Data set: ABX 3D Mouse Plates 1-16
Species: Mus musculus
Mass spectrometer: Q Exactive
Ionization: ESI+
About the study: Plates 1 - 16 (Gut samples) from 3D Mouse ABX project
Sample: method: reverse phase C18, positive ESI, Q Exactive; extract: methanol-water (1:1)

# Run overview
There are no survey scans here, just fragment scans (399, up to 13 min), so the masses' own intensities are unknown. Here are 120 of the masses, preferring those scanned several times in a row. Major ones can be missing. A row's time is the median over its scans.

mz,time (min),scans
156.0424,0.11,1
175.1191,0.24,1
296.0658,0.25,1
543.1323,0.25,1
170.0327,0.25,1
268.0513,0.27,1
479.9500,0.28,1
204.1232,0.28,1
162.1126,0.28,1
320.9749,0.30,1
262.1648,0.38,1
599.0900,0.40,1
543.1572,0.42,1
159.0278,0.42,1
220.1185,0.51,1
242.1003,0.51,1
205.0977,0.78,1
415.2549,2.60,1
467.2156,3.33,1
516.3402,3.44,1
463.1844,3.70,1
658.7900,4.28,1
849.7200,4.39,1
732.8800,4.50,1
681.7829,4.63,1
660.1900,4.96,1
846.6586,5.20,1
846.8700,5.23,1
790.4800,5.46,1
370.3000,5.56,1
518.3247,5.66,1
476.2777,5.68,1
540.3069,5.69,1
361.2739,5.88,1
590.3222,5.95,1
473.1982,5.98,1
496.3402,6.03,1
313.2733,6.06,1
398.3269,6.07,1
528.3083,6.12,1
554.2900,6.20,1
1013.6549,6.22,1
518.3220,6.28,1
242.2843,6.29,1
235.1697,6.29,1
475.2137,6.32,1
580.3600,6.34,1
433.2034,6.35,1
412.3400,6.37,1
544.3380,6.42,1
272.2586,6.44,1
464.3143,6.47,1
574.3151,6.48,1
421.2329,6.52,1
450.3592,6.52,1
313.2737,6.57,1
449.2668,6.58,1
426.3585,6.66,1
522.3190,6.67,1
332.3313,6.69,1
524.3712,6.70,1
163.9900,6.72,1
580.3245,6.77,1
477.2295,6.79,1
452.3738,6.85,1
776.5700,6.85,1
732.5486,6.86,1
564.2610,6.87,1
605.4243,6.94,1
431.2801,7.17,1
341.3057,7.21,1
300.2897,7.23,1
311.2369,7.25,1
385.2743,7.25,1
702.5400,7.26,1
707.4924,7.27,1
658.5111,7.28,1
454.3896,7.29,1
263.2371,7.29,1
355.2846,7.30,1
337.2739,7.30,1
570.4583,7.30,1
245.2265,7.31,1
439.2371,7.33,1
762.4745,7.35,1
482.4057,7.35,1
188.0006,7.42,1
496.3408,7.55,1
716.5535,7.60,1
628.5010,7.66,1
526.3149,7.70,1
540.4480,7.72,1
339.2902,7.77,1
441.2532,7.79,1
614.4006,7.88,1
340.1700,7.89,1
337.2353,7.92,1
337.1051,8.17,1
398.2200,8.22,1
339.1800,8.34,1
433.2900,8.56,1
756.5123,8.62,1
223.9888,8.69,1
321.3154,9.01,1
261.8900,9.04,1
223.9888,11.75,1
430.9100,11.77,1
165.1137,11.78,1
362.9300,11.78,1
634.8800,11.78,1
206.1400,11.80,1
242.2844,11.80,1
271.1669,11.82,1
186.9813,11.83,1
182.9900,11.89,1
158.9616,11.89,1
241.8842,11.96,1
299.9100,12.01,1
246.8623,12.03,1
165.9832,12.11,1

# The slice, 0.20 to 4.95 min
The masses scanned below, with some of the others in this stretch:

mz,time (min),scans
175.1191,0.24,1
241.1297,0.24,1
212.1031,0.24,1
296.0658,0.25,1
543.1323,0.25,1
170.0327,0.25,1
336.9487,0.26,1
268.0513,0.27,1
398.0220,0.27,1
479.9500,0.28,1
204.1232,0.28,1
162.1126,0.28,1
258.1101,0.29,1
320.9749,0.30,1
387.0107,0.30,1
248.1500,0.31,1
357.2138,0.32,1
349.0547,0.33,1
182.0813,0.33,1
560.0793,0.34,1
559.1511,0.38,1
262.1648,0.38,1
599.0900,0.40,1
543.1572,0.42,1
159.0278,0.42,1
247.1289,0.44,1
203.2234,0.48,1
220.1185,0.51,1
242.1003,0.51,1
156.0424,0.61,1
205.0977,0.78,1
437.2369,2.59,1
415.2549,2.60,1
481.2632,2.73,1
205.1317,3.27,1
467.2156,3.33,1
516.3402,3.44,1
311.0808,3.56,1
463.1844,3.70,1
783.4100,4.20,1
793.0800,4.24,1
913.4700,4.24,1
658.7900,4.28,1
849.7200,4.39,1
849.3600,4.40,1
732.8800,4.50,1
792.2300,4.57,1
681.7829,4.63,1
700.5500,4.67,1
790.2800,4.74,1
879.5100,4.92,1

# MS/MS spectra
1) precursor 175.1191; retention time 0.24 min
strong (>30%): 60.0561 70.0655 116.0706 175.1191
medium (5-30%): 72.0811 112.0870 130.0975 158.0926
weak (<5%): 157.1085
Fragment formulas: 130.0975 C5H12N3O+, 116.0706 C5H10NO2+, 70.0655 C4H8N+. [M+H]+ of Arginine (C6H14N4O2); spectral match. N=C(N)NCCCC(N)C(=O)O

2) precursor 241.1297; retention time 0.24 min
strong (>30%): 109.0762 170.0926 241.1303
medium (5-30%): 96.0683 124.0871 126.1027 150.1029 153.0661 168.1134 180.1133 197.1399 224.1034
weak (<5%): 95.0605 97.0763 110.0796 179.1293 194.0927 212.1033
Neutral losses: H3N (ammonia) to 224.1034, CO2 (carbon dioxide) to 197.1399. [M+H]+, C10H16N4O3, Cn1cncc1CC(NC(=O)CCN)C(=O)O, Anserine [level 2]

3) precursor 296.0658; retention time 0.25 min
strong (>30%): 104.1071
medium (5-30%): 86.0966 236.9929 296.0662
Fragment formulas: 236.9929 C5H11KO6P+, 104.1071 C5H14NO+, 86.0966 C5H12N+. C8H20NO6P, seen as [M+K]+; assigned to Glycero-3-phosphocholine, C[N+](C)(C)CCOP(=O)([O-])OCC(O)CO.
Candidates for C8H20NO6P [M+K]+, with the chance of each: Glycero-3-phosphocholine, C[N+](C)(C)CCOP(=O)([O-])OCC(O)CO 95%; other 5%

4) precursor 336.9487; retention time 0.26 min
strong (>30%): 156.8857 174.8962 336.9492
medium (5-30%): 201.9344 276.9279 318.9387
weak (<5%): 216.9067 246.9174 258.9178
Likely inorganic or metal-containing ion.

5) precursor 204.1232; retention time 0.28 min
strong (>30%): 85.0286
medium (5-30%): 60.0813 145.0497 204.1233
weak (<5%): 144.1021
Neutral losses: C3H9N (trimethylamine) to 145.0497, C2H4O2 (acetic acid) to 144.1021. Marker ions: 85.0286 acylcarnitine marker, 60.0813 protonated trimethylamine. [M]+, C9H18NO4, CC(=O)OC(CC(=O)O)C[N+](C)(C)C, Acetylcarnitine [level 2] In shorthand, CAR 2:0.

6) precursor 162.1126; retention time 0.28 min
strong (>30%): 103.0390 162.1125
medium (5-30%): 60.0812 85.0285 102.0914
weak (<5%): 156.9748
Peaks explained: 103.0390 C4H7O3+, 102.0914 C5H12NO+, 85.0285 C4H5O2+, 60.0812 C3H10N+. Ion formula C7H16NO3+; adduct and structure open.

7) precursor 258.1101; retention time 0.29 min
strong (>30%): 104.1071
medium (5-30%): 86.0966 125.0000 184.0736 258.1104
Comes out with scan 3, and the two masses fit one molecule, C8H20NO6P, as [M+K]+ there and [M+H]+ here. From this scan alone: Fragment formulas: 125.0000 C2H6O4P+, 104.1071 C5H14NO+. [M]+, C8H21NO6P, C[N+](C)(C)CCOP(=O)(O)OCC(O)CO, Glycero-3-phosphocholine [level 2]

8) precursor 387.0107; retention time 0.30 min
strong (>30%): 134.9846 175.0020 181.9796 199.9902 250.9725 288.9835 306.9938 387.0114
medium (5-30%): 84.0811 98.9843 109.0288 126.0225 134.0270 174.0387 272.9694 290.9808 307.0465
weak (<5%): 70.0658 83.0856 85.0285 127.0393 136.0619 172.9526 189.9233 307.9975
Fragments: 109.0288 C6H5O2+, 84.0811 C5H10N+. Tentative composition C10H13KN4O8P+.

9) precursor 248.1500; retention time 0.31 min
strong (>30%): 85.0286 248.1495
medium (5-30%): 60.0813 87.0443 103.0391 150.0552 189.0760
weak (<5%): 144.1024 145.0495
Losses: C3H9N (trimethylamine) to 189.0760. Characteristic ions: 85.0286 acylcarnitine marker, 60.0813 protonated trimethylamine. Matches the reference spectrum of CAR 4:0;O: C11H21NO5, ion [M+H]+.

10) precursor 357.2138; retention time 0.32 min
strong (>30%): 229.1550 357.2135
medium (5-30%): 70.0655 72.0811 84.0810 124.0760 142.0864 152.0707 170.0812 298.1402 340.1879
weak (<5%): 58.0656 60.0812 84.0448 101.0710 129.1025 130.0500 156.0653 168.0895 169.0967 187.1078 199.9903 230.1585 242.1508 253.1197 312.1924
Peaks explained: 229.1550 C11H21N2O3+, 152.0707 C8H10NO2+, 142.0864 C7H12NO2+, 84.0810 C5H10N+, 72.0811 C4H10N+, 70.0655 C4H8N+. Tentative composition C16H29N4O5+.

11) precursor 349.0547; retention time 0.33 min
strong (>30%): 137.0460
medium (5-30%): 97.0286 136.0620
Fragment formulas: 137.0460 C5H5N4O+, 97.0286 C5H5O2+. [M+H]+ of C10H13N4O8P; best candidate, uncertain: Inosine-5'-monophosphate, O=c1nc[nH]c2c1ncn2C1OC(COP(=O)(O)O)C(O)C1O.
Candidates for C10H13N4O8P [M+H]+, with the chance of each: Inosine-5'-monophosphate, O=c1nc[nH]c2c1ncn2C1OC(COP(=O)(O)O)C(O)C1O 68%; other 32%

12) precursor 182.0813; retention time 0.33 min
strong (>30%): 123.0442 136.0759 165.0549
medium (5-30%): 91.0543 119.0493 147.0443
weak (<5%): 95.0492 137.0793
Peaks explained: 136.0759 C8H10NO+, 123.0442 C7H7O2+. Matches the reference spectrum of Tyrosine. Formula C9H11NO3, ion [M+H]+, structure NC(Cc1ccc(O)cc1)C(=O)O.

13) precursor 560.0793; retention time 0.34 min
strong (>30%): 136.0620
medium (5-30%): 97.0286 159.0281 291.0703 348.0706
Peaks explained: 136.0620 C5H6N5+, 97.0286 C5H5O2+. [M+H]+ of C15H23N5O14P2: Adenosine 5'-diphosphoribose, Nc1ncnc2c1ncn2C1OC(COP(=O)(O)OP(=O)(O)OCC(O)C(O)C(O)C=O)C(O)C1O, or an isomer much like it.
Candidates for C15H23N5O14P2 [M+H]+, with the chance of each: Adenosine 5'-diphosphoribose, Nc1ncnc2c1ncn2C1OC(COP(=O)(O)OP(=O)(O)OCC2OC(O)C(O)C2O)C(O)C1O 13%; other 87%

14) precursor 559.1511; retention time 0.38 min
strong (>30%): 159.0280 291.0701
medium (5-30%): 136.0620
Fragment formulas: 159.0280 C5H4N4NaO+, 136.0620 C5H6N5+. Ion formula C20H24N8NaO10+; adduct and structure open.

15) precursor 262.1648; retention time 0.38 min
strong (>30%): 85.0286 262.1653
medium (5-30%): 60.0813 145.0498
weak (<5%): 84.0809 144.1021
Peaks explained: 145.0498 C6H9O4+, 85.0286 C4H5O2+. [M+H]+ of CAR 5:0;O, C12H23NO5 (rule-based lipid annotation).

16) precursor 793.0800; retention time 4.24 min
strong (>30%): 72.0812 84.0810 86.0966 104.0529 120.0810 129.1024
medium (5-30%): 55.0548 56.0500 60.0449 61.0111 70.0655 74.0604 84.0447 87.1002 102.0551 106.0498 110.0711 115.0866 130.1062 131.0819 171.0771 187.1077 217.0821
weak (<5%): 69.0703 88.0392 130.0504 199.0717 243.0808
By mass alone: 129.1024 C6H13N2O+, 120.0810 C8H10N+, 86.0966 C5H12N+, 84.0810 C5H10N+, 72.0812 C4H10N+. Often a marker: 120.0810 (phenylalanine immonium), 86.0966 (leucine or isoleucine immonium), 84.0810 (lysine or pipecolate immonium); isomers are possible. Formula: undetermined. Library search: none.

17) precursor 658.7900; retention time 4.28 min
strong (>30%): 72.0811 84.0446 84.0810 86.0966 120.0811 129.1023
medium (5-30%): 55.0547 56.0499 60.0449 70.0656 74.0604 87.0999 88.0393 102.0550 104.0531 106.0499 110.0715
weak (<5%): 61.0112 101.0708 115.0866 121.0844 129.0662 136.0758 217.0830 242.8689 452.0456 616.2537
By mass alone: 120.0811 C8H10N+, 86.0966 C5H12N+, 84.0810 C5H10N+, 84.0446 C4H6NO+, 72.0811 C4H10N+. Often a marker: 120.0811 (phenylalanine immonium), 86.0966 (leucine or isoleucine immonium), 84.0810 (lysine or pipecolate immonium); isomers are possible. Formula: undetermined. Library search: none.

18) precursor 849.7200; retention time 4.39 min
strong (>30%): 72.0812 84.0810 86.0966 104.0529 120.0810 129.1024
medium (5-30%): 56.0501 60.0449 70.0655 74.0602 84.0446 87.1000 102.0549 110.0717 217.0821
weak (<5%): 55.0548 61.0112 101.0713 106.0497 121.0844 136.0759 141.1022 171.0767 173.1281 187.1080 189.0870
By mass alone: 129.1024 C6H13N2O+, 120.0810 C8H10N+, 86.0966 C5H12N+, 84.0810 C5H10N+, 72.0812 C4H10N+. Often a marker: 120.0810 (phenylalanine immonium), 86.0966 (leucine or isoleucine immonium), 84.0810 (lysine or pipecolate immonium); isomers are possible. Formula: undetermined. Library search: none.

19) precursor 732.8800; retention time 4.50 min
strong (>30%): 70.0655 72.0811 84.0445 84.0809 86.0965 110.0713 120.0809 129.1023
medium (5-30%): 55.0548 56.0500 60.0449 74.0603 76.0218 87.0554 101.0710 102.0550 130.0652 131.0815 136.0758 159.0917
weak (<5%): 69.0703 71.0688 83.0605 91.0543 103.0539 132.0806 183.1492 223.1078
By mass alone: 120.0809 C8H10N+, 110.0713 C5H8N3+, 86.0965 C5H12N+, 84.0809 C5H10N+, 70.0655 C4H8N+. Often a marker: 120.0809 (phenylalanine immonium), 110.0713 (histidine immonium), 86.0965 (leucine or isoleucine immonium); isomers are possible. Formula: undetermined. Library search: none.

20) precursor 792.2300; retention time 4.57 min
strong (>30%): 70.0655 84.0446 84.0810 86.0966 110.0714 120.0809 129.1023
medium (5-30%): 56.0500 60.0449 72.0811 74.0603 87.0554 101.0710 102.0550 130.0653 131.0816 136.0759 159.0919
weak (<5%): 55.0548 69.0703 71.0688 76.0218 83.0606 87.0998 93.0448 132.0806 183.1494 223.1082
By mass alone: 129.1023 C6H13N2O+, 110.0714 C5H8N3+, 86.0966 C5H12N+, 84.0810 C5H10N+, 70.0655 C4H8N+. Often a marker: 110.0714 (histidine immonium), 86.0966 (leucine or isoleucine immonium), 84.0810 (lysine or pipecolate immonium); isomers are possible. Formula: undetermined. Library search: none.

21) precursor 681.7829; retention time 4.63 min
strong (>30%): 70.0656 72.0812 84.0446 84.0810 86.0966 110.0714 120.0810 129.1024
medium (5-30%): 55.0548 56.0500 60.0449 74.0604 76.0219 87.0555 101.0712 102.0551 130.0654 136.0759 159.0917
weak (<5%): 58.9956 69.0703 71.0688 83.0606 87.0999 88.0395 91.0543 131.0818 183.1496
By mass alone: 86.0966 C5H12N+, 84.0810 C5H10N+, 84.0446 C4H6NO+, 72.0812 C4H10N+, 70.0656 C4H8N+. Often a marker: 86.0966 (leucine or isoleucine immonium), 84.0810 (lysine or pipecolate immonium), 84.0446 (glutamate or glutamine fragment); isomers are possible. Formula: undetermined. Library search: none.

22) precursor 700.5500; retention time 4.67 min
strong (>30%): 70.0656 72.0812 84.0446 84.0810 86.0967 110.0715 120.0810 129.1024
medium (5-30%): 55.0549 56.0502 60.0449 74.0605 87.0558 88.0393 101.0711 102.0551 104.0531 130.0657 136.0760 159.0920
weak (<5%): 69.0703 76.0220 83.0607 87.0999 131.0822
By mass alone: 86.0967 C5H12N+, 84.0810 C5H10N+, 84.0446 C4H6NO+, 72.0812 C4H10N+, 70.0656 C4H8N+. Often a marker: 86.0967 (leucine or isoleucine immonium), 84.0810 (lysine or pipecolate immonium), 84.0446 (glutamate or glutamine fragment); isomers are possible. Formula: undetermined. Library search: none.

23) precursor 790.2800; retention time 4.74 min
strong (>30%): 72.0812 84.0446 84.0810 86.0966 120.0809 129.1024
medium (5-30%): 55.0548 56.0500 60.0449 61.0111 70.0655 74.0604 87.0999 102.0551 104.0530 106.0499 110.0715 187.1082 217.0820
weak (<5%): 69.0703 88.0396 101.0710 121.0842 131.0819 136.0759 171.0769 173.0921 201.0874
By mass alone: 129.1024 C6H13N2O+, 120.0809 C8H10N+, 86.0966 C5H12N+, 84.0810 C5H10N+, 72.0812 C4H10N+. Often a marker: 120.0809 (phenylalanine immonium), 86.0966 (leucine or isoleucine immonium), 84.0810 (lysine or pipecolate immonium); isomers are possible. Formula: undetermined. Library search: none.

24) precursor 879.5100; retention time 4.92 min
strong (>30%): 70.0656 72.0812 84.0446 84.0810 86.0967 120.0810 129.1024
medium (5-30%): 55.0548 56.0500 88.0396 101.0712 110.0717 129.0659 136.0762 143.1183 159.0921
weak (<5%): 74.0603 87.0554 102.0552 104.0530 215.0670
By mass alone: 129.1024 C6H13N2O+, 120.0810 C8H10N+, 86.0967 C5H12N+, 72.0812 C4H10N+, 70.0656 C4H8N+. Often a marker: 120.0810 (phenylalanine immonium), 86.0967 (leucine or isoleucine immonium), 70.0656 (proline immonium); isomers are possible. Formula: undetermined. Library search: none.

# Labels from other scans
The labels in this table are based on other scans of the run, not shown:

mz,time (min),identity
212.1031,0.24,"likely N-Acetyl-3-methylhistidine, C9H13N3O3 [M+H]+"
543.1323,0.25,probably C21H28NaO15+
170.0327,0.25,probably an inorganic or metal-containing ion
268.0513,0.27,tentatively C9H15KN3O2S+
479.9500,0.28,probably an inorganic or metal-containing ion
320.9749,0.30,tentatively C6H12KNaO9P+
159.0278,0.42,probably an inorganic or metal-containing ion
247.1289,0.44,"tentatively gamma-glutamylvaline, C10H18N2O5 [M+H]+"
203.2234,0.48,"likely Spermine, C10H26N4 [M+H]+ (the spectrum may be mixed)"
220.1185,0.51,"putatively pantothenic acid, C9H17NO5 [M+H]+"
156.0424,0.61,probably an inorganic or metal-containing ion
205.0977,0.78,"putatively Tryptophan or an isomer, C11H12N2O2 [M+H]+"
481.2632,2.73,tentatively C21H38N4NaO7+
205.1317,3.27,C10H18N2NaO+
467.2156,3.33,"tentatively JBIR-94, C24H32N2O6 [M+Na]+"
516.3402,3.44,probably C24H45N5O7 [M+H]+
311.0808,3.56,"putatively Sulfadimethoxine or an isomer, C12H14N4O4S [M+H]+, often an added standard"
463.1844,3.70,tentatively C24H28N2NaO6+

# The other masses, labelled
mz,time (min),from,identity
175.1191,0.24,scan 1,"putatively Arginine, C6H14N4O2 [M+H]+"
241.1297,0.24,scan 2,"putatively Anserine, C10H16N4O3 [M+H]+"
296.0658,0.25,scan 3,"Glycero-3-phosphocholine, C8H20NO6P [M+K]+"
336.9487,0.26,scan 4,probably an inorganic or metal-containing ion
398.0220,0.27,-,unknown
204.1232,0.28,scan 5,"putatively Acetylcarnitine, C9H18NO4 [M]+"
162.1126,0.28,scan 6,C7H16NO3+
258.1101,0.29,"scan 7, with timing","putatively Glycero-3-phosphocholine, C8H21NO6P [M]+, though it may just be [M+H]+ of the molecule that gives 296.0658 (Glycero-3-phosphocholine)"
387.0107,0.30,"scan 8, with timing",probably [M+K]+ of the molecule that gives 349.0547 (tentatively Inosine-5'-monophosphate)
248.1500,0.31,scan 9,"putatively CAR 4:0;O, C11H21NO5 [M+H]+"
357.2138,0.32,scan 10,tentatively C16H29N4O5+
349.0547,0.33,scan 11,"tentatively Inosine-5'-monophosphate, C10H13N4O8P [M+H]+"
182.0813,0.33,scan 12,"putatively Tyrosine, C9H11NO3 [M+H]+"
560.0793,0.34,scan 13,"Adenosine 5'-diphosphoribose or an isomer, C15H23N5O14P2 [M+H]+"
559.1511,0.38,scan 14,C20H24N8NaO10+
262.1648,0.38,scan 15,"CAR 5:0;O, C12H23NO5 [M+H]+"
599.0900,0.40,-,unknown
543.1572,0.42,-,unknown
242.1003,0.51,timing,probably [M+Na]+ of the molecule that gives 220.1185 (putatively pantothenic acid)
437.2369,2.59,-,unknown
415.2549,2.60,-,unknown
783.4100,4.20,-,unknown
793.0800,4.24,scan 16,unknown
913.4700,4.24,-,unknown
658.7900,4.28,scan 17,unknown
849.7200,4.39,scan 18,unknown
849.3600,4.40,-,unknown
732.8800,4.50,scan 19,unknown
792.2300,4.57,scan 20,unknown
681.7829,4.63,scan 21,unknown
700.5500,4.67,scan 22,unknown
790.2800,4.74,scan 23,unknown
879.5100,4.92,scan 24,unknown

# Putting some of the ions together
- At 0.33 min, 2 masses probably come from one molecule, tentatively Inosine-5'-monophosphate (C10H13N4O8P): 349.0547 [M+H]+ and 387.0107 [M+K]+.
- At 0.51 min, 2 masses probably come from one molecule, putatively pantothenic acid (C9H17NO5): 220.1185 [M+H]+ and 242.1003 [M+Na]+.